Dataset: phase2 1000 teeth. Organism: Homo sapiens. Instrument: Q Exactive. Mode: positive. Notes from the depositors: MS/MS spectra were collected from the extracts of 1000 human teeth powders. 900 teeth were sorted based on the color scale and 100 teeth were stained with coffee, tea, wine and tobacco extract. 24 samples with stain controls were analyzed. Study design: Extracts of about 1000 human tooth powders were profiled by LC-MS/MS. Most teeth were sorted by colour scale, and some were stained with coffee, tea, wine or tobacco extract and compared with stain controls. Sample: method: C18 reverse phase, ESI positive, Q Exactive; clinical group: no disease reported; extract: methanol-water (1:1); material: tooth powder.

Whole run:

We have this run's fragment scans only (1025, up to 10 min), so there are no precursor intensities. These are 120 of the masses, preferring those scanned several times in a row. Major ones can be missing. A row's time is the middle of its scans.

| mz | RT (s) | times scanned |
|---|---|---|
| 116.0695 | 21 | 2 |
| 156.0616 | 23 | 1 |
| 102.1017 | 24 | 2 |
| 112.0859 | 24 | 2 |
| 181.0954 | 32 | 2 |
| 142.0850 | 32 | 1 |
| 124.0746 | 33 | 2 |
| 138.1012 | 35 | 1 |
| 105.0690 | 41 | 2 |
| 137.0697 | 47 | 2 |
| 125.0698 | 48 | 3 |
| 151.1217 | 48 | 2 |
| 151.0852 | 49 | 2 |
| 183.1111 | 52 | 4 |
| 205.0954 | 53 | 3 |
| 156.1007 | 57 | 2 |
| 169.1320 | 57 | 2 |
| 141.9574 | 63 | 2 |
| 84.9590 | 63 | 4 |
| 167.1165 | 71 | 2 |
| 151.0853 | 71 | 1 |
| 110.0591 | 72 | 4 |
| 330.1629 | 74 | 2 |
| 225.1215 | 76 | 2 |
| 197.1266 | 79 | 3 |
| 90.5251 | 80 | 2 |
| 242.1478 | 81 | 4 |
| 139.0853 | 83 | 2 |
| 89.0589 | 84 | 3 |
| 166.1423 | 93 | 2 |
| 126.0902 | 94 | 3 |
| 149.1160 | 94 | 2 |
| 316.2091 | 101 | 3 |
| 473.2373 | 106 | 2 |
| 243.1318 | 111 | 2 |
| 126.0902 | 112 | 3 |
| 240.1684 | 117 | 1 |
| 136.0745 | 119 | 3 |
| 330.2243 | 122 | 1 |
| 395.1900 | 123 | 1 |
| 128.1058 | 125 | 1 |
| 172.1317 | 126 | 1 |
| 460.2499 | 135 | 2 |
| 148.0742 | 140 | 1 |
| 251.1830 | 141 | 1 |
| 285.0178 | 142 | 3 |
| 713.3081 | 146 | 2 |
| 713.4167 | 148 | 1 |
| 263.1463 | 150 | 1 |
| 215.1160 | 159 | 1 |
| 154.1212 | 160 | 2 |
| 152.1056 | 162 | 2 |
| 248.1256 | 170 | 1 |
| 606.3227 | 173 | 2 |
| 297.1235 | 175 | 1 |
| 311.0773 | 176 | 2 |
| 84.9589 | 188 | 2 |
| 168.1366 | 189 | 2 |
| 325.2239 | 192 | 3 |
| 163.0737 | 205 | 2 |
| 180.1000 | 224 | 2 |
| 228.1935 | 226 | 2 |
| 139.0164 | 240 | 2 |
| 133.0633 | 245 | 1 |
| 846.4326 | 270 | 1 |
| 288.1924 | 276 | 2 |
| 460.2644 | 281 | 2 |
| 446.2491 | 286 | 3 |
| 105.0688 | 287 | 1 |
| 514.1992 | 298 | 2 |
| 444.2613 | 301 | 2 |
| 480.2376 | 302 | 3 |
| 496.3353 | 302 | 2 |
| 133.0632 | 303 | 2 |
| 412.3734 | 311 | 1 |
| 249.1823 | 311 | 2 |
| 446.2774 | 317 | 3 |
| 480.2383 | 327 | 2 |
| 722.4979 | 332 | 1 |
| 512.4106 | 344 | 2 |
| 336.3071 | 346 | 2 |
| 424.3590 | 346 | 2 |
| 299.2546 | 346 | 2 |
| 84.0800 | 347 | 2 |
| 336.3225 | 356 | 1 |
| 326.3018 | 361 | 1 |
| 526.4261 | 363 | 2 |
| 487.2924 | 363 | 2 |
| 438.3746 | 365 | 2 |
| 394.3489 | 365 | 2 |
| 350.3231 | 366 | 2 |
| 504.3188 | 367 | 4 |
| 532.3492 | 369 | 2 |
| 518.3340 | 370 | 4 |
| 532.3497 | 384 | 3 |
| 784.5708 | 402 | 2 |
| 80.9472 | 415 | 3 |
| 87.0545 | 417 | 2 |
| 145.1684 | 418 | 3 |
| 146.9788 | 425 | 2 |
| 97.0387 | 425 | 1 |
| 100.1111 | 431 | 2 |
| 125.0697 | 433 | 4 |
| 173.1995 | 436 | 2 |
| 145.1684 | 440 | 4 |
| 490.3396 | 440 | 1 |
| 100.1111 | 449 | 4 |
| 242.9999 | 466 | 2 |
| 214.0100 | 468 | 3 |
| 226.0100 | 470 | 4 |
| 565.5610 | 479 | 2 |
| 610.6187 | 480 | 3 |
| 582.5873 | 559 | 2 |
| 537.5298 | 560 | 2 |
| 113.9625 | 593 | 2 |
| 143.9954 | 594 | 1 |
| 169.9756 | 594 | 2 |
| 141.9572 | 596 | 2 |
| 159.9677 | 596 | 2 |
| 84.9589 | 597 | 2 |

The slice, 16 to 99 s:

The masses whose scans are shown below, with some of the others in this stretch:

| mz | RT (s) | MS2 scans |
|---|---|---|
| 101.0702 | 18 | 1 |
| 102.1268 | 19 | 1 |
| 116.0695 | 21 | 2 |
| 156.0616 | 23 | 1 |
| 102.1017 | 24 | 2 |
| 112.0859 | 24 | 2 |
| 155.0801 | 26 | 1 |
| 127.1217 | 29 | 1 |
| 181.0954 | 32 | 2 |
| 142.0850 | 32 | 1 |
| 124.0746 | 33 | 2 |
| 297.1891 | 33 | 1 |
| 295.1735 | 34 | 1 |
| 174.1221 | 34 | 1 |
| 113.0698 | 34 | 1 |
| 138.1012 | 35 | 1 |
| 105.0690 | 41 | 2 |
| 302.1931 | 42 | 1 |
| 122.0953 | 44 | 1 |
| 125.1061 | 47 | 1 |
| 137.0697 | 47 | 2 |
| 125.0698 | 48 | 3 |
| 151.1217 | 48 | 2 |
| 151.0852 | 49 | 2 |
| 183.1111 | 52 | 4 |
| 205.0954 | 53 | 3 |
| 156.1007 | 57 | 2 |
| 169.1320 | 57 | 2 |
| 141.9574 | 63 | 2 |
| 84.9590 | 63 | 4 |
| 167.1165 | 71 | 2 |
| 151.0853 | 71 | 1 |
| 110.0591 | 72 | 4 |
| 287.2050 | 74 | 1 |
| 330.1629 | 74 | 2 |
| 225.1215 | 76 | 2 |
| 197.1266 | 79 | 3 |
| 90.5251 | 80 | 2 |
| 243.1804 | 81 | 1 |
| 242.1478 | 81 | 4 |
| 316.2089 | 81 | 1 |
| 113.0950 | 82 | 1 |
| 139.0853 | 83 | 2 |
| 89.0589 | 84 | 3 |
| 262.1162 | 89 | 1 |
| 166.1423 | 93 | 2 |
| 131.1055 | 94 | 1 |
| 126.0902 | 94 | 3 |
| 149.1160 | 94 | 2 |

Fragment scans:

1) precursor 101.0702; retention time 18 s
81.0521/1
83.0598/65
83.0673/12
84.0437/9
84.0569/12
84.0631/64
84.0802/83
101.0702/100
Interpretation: Ion formula probably C4H9N2O+. Another ion of the same compound would help confirm this.

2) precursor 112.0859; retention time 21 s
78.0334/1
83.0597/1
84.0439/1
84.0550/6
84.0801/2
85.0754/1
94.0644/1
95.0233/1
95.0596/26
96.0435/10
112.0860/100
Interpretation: Likely Histamine, NCCc1c[nH]cn1 (C5H9N3, [M+H]+). Confidence 0.81.
Possible structures for C5H9N3 [M+H]+ (probability):
- Histamine, NCCc1c[nH]cn1, p=0.81
- other, p=0.19
Peak assignments:
- 84.0550 C3H6N3+ (C2H4 lost)
- 95.0596 C5H7N2+ (NH3 lost)
- 112.0860 C5H10N3+ (precursor)

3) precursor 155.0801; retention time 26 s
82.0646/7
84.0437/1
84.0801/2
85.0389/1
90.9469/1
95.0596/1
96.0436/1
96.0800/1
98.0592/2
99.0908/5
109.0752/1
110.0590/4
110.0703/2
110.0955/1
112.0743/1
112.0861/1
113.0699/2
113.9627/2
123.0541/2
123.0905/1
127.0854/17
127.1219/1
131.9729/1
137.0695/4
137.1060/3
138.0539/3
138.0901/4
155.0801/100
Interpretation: Likely Cyclo-prolylglycine, O=C1NCC(=O)N2CCCC12 or a close isomer (C7H10N2O2, [M+H]+). Confidence 0.82.
Peak assignments:
- 82.0646 C5H8N+ (C2H3NO2 lost)
- 84.0801 C5H10N+ (C2HNO2 lost)
- 85.0389 C3H5N2O+ (C4H6O lost)
- 95.0596 C5H7N2+ (C2H4O2 lost)
- 96.0436 C5H6NO+ (C2H5NO lost)
- 96.0800 C6H10N+ (CHNO2 lost)
- 98.0592 C5H8NO+ (C2H3NO lost)
- 99.0908 C5H11N2+ (C2O2 lost)
- 109.0752 C6H9N2+ (CH2O2 lost)
- 110.0590 C6H8NO+ (CH3NO lost)
- 113.0699 C5H9N2O+ (C2H2O lost)
- 123.0541 C6H7N2O+ (CH4O lost)
- 127.0854 C6H11N2O+ (CO lost)
- 137.0695 C7H9N2O+ (H2O lost)
- 138.0539 C7H8NO2+ (NH3 lost)
- 155.0801 C7H11N2O2+ (precursor)

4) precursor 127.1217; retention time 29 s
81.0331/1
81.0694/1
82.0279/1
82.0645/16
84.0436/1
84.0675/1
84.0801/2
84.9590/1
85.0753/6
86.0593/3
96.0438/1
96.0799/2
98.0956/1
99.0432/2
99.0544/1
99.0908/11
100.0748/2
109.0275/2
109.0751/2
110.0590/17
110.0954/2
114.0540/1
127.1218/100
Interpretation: Likely formula C7H14N2 ([M+H]+, ion C7H15N2+). Confidence 0.86.
Possible structures for C7H14N2 [M+H]+ (probability):
- 1,5-diazabicyclo[4.3.0]nonane, C1CNC2CCCN2C1, p=0.06
- 2-butyl-4,5-dihydro-1H-imidazole, CCCCC1=NCCN1, p=0.05
- other, p=0.89
Peak assignments:
- 81.0694 C6H9+ (CH6N2 lost)
- 82.0645 C5H8N+ (C2H7N lost)
- 84.0801 C5H10N+ (C2H5N lost)
- 85.0753 C4H9N2+ (C3H6 lost)
- 96.0799 C6H10N+ (CH5N lost)
- 99.0908 C5H11N2+ (C2H4 lost)
- 110.0954 C7H12N+ (NH3 lost)
- 127.1218 C7H15N2+ (precursor)

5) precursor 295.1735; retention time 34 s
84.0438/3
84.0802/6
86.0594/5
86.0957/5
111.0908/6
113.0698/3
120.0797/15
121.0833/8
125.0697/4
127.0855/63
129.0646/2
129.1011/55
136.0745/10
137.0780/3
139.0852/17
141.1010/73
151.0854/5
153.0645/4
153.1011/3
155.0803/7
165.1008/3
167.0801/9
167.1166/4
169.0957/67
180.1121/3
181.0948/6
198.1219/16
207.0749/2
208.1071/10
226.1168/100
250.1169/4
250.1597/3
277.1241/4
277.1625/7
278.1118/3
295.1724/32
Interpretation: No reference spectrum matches. No formula scored well. Small ions: 120.0797 C8H10N+, 111.0908 C6H11N2+, 86.0957 C5H12N+, 84.0802 C5H10N+. Often a marker: 120.0797 (phenylalanine immonium); isomers are possible.

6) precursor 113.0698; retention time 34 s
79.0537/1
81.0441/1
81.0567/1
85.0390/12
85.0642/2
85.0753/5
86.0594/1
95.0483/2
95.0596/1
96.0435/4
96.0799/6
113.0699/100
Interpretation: Likely formula C5H8N2O ([M+H]+, ion C5H9N2O+). Confidence 0.88.
Peak assignments:
- 81.0441 C4H5N2+ (CH4O lost)
- 85.0390 C3H5N2O+ (C2H4 lost)
- 85.0753 C4H9N2+ (CO lost)
- 86.0594 C4H8NO+ (HCN lost)
- 95.0596 C5H7N2+ (H2O lost)
- 96.0435 C5H6NO+ (NH3 lost)
- 113.0699 C5H9N2O+ (precursor)

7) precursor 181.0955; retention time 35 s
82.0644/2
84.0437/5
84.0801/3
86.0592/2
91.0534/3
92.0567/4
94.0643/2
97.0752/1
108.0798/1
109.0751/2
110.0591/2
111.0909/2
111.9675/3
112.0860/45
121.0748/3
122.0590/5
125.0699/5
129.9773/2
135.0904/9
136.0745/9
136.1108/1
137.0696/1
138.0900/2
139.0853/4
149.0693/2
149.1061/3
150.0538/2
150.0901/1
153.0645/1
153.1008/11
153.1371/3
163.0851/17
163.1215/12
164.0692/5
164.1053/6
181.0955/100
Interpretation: The ion is C9H13N2O2+. Confidence 0.96.
Peak assignments:
- 84.0437 C4H6NO+ (C5H7NO lost)
- 84.0801 C5H10N+ (C4H3NO2 lost)
- 91.0534 C7H7+ (C2H6N2O2 lost)
- 110.0591 C6H8NO+ (C3H5NO lost)
- 121.0748 C7H9N2+ (C2H4O2 lost)
- 122.0590 C7H8NO+ (C2H5NO lost)
- 125.0699 C6H9N2O+ (C3H4O lost)
- 135.0904 C8H11N2+ (CH2O2 lost)
- 136.0745 C8H10NO+ (CH3NO lost)
- 139.0853 C7H11N2O+ (C2H2O lost)
- 153.1008 C8H13N2O+ (CO lost)
- 163.0851 C9H11N2O+ (H2O lost)
- 164.0692 C9H10NO2+ (NH3 lost)
- 181.0955 C9H13N2O2+ (precursor)

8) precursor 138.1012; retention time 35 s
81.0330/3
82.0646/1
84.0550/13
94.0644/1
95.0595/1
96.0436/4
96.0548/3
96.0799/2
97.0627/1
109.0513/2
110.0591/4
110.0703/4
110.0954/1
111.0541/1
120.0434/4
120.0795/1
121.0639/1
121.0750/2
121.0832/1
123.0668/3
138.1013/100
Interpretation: Likely formula C7H11N3 ([M+H]+, ion C7H12N3+). Confidence 0.77.
Peak assignments:
- 82.0646 C5H8N+ (C2H4N2 lost)
- 84.0550 C3H6N3+ (C4H6 lost)
- 94.0644 C6H8N+ (CH4N2 lost)
- 95.0595 C5H7N2+ (C2H5N lost)
- 96.0548 C4H6N3+ (C3H6 lost)
- 96.0799 C6H10N+ (CH2N2 lost)
- 110.0703 C5H8N3+ (C2H4 lost)
- 121.0750 C7H9N2+ (NH3 lost)
- 138.1013 C7H12N3+ (precursor)

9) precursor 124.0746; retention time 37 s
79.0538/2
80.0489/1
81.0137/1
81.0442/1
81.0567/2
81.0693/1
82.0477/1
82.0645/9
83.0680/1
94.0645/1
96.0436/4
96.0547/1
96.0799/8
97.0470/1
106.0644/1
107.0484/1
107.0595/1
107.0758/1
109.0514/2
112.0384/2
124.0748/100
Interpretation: Likely formula C7H9NO ([M+H]+, ion C7H10NO+). Confidence 0.82.
Peak assignments:
- 79.0538 C6H7+ (CH3NO lost)
- 80.0489 C5H6N+ (C2H4O lost)
- 81.0693 C6H9+ (HNCO lost)
- 82.0645 C5H8N+ (C2H2O lost)
- 94.0645 C6H8N+ (CH2O lost)
- 96.0436 C5H6NO+ (C2H4 lost)
- 96.0799 C6H10N+ (CO lost)
- 106.0644 C7H8N+ (H2O lost)
- 107.0484 C7H7O+ (NH3 lost)
- 109.0514 C6H7NO+•
- 124.0748 C7H10NO+ (precursor)

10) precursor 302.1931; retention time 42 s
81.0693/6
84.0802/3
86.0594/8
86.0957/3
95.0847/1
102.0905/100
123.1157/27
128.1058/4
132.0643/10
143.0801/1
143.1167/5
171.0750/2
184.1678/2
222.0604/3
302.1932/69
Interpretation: Tentatively CC1(C)CC(OC(=O)CCC(=O)O)CC(C)(C)N1CCO (C15H27NO5, [M+H]+). Confidence 0.56.
Possible structures for C15H27NO5 [M+H]+ (probability):
- CC1(C)CC(OC(=O)CCC(=O)O)CC(C)(C)N1CCO, p=0.56
- CC1(C)CC(O)CC(C)(C)N1CCOC(=O)CCC(=O)O, p=0.07
- CCON1C(C)(C)CC(OC(=O)CCC(=O)O)CC1(C)C, p=0.03
- other, p=0.34
Peak assignments:
- 81.0693 C6H9+
- 86.0594 C4H8NO+
- 102.0905 C5H12NO+
- 123.1157 C9H15+
- 128.1058 C7H14NO+
- 132.0643 C5H10NO3+
- 302.1932 C15H28NO5+ (precursor)

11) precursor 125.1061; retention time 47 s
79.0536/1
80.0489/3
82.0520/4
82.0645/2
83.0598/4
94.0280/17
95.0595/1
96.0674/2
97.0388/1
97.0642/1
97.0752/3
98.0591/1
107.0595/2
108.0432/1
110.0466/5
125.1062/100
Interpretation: The ion is C7H13N2+.

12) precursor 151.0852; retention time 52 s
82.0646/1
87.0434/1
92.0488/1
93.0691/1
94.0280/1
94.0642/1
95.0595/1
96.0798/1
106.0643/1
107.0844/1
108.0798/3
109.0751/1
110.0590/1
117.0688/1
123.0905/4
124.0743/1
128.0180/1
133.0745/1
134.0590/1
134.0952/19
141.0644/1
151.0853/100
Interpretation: Likely formula C8H10N2O ([M+H]+, ion C8H11N2O+).

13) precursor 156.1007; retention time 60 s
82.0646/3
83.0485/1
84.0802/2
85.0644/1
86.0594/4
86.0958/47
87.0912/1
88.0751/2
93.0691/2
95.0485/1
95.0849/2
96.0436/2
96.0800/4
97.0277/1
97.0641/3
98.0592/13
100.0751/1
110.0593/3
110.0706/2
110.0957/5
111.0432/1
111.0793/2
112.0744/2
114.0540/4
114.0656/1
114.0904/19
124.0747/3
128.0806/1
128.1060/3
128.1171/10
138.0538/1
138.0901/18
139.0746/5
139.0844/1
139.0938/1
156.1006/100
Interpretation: Likely formula C8H13NO2 ([M+H]+, ion C8H14NO2+). Confidence 0.80.
Possible structures for C8H13NO2 [M+H]+ (probability):
- N-(3-hydroxypropyl)pent-4-ynamide, C#CCCC(=O)NCCCO, p=0.10
- other, p=0.90
Peak assignments:
- 82.0646 C5H8N+ (C3H6O2 lost)
- 84.0802 C5H10N+ (C3H4O2 lost)
- 86.0594 C4H8NO+ (C4H6O lost)
- 86.0958 C5H12N+ (C3H2O2 lost)
- 88.0751 C4H10NO+ (C4H4O lost)
- 95.0849 C7H11+ (CH3NO2 lost)
- 96.0800 C6H10N+ (C2H4O2 lost)
- 97.0641 C6H9O+ (C2H5NO lost)
- 98.0592 C5H8NO+ (C3H6O lost)
- 110.0593 C6H8NO+ (C2H6O lost)
- 110.0957 C7H12N+ (CH2O2 lost)
- 111.0793 C7H11O+ (CH3NO lost)
- 112.0744 C6H10NO+ (C2H4O lost)
- 114.0540 C5H8NO2+ (C3H6 lost)
- 114.0904 C6H12NO+ (C2H2O lost)
- 124.0747 C7H10NO+ (CH4O lost)
- 128.1060 C7H14NO+ (CO lost)
- 138.0901 C8H12NO+ (H2O lost)
- 139.0746 C8H11O2+ (NH3 lost)
- 156.1006 C8H14NO2+ (precursor)

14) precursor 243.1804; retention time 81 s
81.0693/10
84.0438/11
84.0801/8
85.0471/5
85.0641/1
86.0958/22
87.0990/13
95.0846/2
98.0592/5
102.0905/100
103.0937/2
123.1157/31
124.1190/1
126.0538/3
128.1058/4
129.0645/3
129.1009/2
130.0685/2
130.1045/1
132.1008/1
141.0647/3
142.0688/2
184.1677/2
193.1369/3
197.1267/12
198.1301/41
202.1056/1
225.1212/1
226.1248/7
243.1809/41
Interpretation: Ion formula probably C11H23N4O2+. Another ion of the same compound would help confirm this. Confidence 0.52.
Peak assignments:
- 81.0693 C6H9+
- 84.0438 C4H6NO+
- 84.0801 C5H10N+
- 86.0958 C5H12N+
- 98.0592 C5H8NO+
- 102.0905 C5H12NO+
- 123.1157 C9H15+
- 128.1058 C7H14NO+
- 197.1267 C10H17N2O2+ (CH6N2 lost)
- 243.1809 C11H23N4O2+ (precursor)

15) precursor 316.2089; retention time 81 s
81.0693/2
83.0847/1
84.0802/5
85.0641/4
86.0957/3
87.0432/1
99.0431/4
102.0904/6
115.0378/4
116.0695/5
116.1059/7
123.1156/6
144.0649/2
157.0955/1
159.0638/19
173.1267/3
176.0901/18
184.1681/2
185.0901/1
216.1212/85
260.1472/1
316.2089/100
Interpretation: Tentatively COC(=O)CCC(=O)OCCN1C(C)(C)CC(O)CC1(C)C (C16H29NO5, [M+H]+). Confidence 0.65.
Possible structures for C16H29NO5 [M+H]+ (probability):
- COC(=O)CCC(=O)OCCN1C(C)(C)CC(O)CC1(C)C, p=0.65
- C=C(CC(=O)OC)OOCCN1C(C)(C)CC(O)CC1(C)C, p=0.06
- COC(=O)CCC(=O)OCCN1C(C)(C)CCC(O)C1(C)C, p=0.03
- other, p=0.26
Peak assignments:
- 84.0802 C5H10N+
- 85.0641 C5H9O+
- 99.0431 C5H7O2+
- 102.0904 C5H12NO+
- 115.0378 C5H7O3+
- 116.0695 C5H10NO2+
- 116.1059 C6H14NO+
- 123.1156 C9H15+
- 159.0638 C7H11O4+
- 176.0901 C7H14NO4+
- 216.1212 C10H18NO4+
- 316.2089 C16H30NO5+ (precursor)

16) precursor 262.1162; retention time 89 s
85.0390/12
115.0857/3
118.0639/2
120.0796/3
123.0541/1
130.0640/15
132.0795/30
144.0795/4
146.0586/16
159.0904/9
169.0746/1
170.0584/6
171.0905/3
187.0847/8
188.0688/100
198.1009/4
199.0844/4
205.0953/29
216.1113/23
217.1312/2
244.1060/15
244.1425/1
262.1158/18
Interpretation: Tentatively Glycyl-tryptophan, NCC(=O)NC(Cc1c[nH]c2ccccc12)C(=O)O or a related isomer (C13H15N3O3, [M+H]+). Confidence 0.68. Likely class: Carboxylic acids and derivatives.
Peak assignments:
- 85.0390 C3H5N2O+
- 130.0640 C9H8N+
- 132.0795 C9H10N+
- 146.0586 C9H8NO+
- 159.0904 C10H11N2+
- 170.0584 C11H8NO+ (C2H8N2O2 lost)
- 187.0847 C11H11N2O+ (C2H5NO2 lost)
- 188.0688 C11H10NO2+ (C2H6N2O lost)
- 198.1009 C12H12N3+ (CH2O2 + H2O lost)
- 205.0953 C11H13N2O2+ (C2H3NO lost)
- 216.1113 C12H14N3O+ (CH2O2 lost)
- 244.1060 C13H14N3O2+ (H2O lost)
- 262.1158 C13H16N3O3+ (precursor)

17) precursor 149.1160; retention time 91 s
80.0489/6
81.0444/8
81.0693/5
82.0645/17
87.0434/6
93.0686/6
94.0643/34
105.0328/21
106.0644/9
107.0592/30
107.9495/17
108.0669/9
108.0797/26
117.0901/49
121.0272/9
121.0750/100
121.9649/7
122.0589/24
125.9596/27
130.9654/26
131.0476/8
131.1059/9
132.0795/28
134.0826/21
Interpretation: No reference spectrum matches. No formula scored well. Neutral losses: CH4O to 117.0901. Small ions: 131.1059 C7H15O2+.

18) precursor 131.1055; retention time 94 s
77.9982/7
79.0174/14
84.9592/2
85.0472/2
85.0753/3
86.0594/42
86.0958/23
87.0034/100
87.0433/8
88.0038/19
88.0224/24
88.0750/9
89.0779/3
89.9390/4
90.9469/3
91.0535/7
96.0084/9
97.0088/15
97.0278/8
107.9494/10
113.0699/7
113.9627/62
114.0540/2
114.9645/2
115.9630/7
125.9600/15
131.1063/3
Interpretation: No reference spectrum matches. No formula scored well. Small ions: 88.0750 C4H10NO+, 87.0433 C4H7O2+, 86.0958 C5H12N+, 86.0594 C4H8NO+. Often a marker: 86.0958 (leucine or isoleucine immonium); isomers are possible.

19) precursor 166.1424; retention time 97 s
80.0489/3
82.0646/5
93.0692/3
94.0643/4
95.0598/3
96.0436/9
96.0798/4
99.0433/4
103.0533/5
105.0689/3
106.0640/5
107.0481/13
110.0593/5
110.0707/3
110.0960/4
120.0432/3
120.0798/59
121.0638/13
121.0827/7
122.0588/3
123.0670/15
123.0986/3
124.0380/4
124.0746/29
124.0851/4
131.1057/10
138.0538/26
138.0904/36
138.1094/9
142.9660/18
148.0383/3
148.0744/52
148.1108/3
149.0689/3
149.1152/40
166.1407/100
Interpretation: Ion formula probably C7H20NO3+. A better scan would help confirm this.

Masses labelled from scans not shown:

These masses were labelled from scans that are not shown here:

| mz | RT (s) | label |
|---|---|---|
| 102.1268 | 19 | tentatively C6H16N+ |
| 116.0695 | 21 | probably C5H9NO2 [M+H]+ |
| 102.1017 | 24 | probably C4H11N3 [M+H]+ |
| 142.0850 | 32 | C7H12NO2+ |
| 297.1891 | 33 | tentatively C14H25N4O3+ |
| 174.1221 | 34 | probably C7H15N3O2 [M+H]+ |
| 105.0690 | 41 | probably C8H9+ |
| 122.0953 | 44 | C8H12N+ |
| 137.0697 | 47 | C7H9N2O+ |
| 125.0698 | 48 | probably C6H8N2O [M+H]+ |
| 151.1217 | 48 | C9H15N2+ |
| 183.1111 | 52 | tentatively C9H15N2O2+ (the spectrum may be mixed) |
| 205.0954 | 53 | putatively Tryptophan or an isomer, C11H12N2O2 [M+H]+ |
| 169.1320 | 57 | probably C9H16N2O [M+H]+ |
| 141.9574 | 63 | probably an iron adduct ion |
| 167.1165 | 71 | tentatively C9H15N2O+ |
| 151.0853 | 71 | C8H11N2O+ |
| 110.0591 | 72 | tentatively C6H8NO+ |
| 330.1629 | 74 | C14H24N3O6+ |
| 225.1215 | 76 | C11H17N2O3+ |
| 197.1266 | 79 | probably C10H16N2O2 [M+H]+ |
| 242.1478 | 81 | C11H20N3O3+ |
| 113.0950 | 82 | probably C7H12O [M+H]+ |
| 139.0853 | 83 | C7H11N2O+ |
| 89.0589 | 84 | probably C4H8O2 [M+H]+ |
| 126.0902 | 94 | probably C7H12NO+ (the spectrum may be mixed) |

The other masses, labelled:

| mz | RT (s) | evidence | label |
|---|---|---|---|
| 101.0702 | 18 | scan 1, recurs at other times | tentatively C4H9N2O+ (perhaps background, or a peak's tail) |
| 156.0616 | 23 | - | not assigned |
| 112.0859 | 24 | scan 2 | likely Histamine, C5H9N3 [M+H]+ |
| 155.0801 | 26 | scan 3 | likely Cyclo-prolylglycine or an isomer, C7H10N2O2 [M+H]+ |
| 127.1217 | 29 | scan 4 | probably C7H14N2 [M+H]+ |
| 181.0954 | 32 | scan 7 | C9H13N2O2+ |
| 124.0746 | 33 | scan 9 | probably C7H9NO [M+H]+ |
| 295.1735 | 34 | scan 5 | not assigned |
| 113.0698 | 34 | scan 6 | probably C5H8N2O [M+H]+ |
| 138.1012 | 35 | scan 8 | probably C7H11N3 [M+H]+ |
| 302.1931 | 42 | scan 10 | tentatively CC1(C)CC(OC(=O)CCC(=O)O)CC(C)(C)N1CCO, C15H27NO5 [M+H]+, usually a lab contaminant |
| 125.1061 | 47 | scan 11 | probably C7H13N2+ |
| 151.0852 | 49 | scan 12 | probably C8H10N2O [M+H]+ |
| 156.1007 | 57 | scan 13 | probably C8H13NO2 [M+H]+ |
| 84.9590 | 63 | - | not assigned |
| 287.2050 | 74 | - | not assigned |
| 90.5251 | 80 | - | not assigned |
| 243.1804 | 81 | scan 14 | tentatively C11H23N4O2+ |
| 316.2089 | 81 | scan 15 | tentatively COC(=O)CCC(=O)OCCN1C(C)(C)CC(O)CC1(C)C, C16H29NO5 [M+H]+, usually a lab contaminant |
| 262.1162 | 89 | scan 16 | tentatively Glycyl-tryptophan or an isomer, C13H15N3O3 [M+H]+ |
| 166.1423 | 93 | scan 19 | tentatively C7H20NO3+ |
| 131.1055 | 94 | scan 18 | not assigned |
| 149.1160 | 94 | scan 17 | not assigned |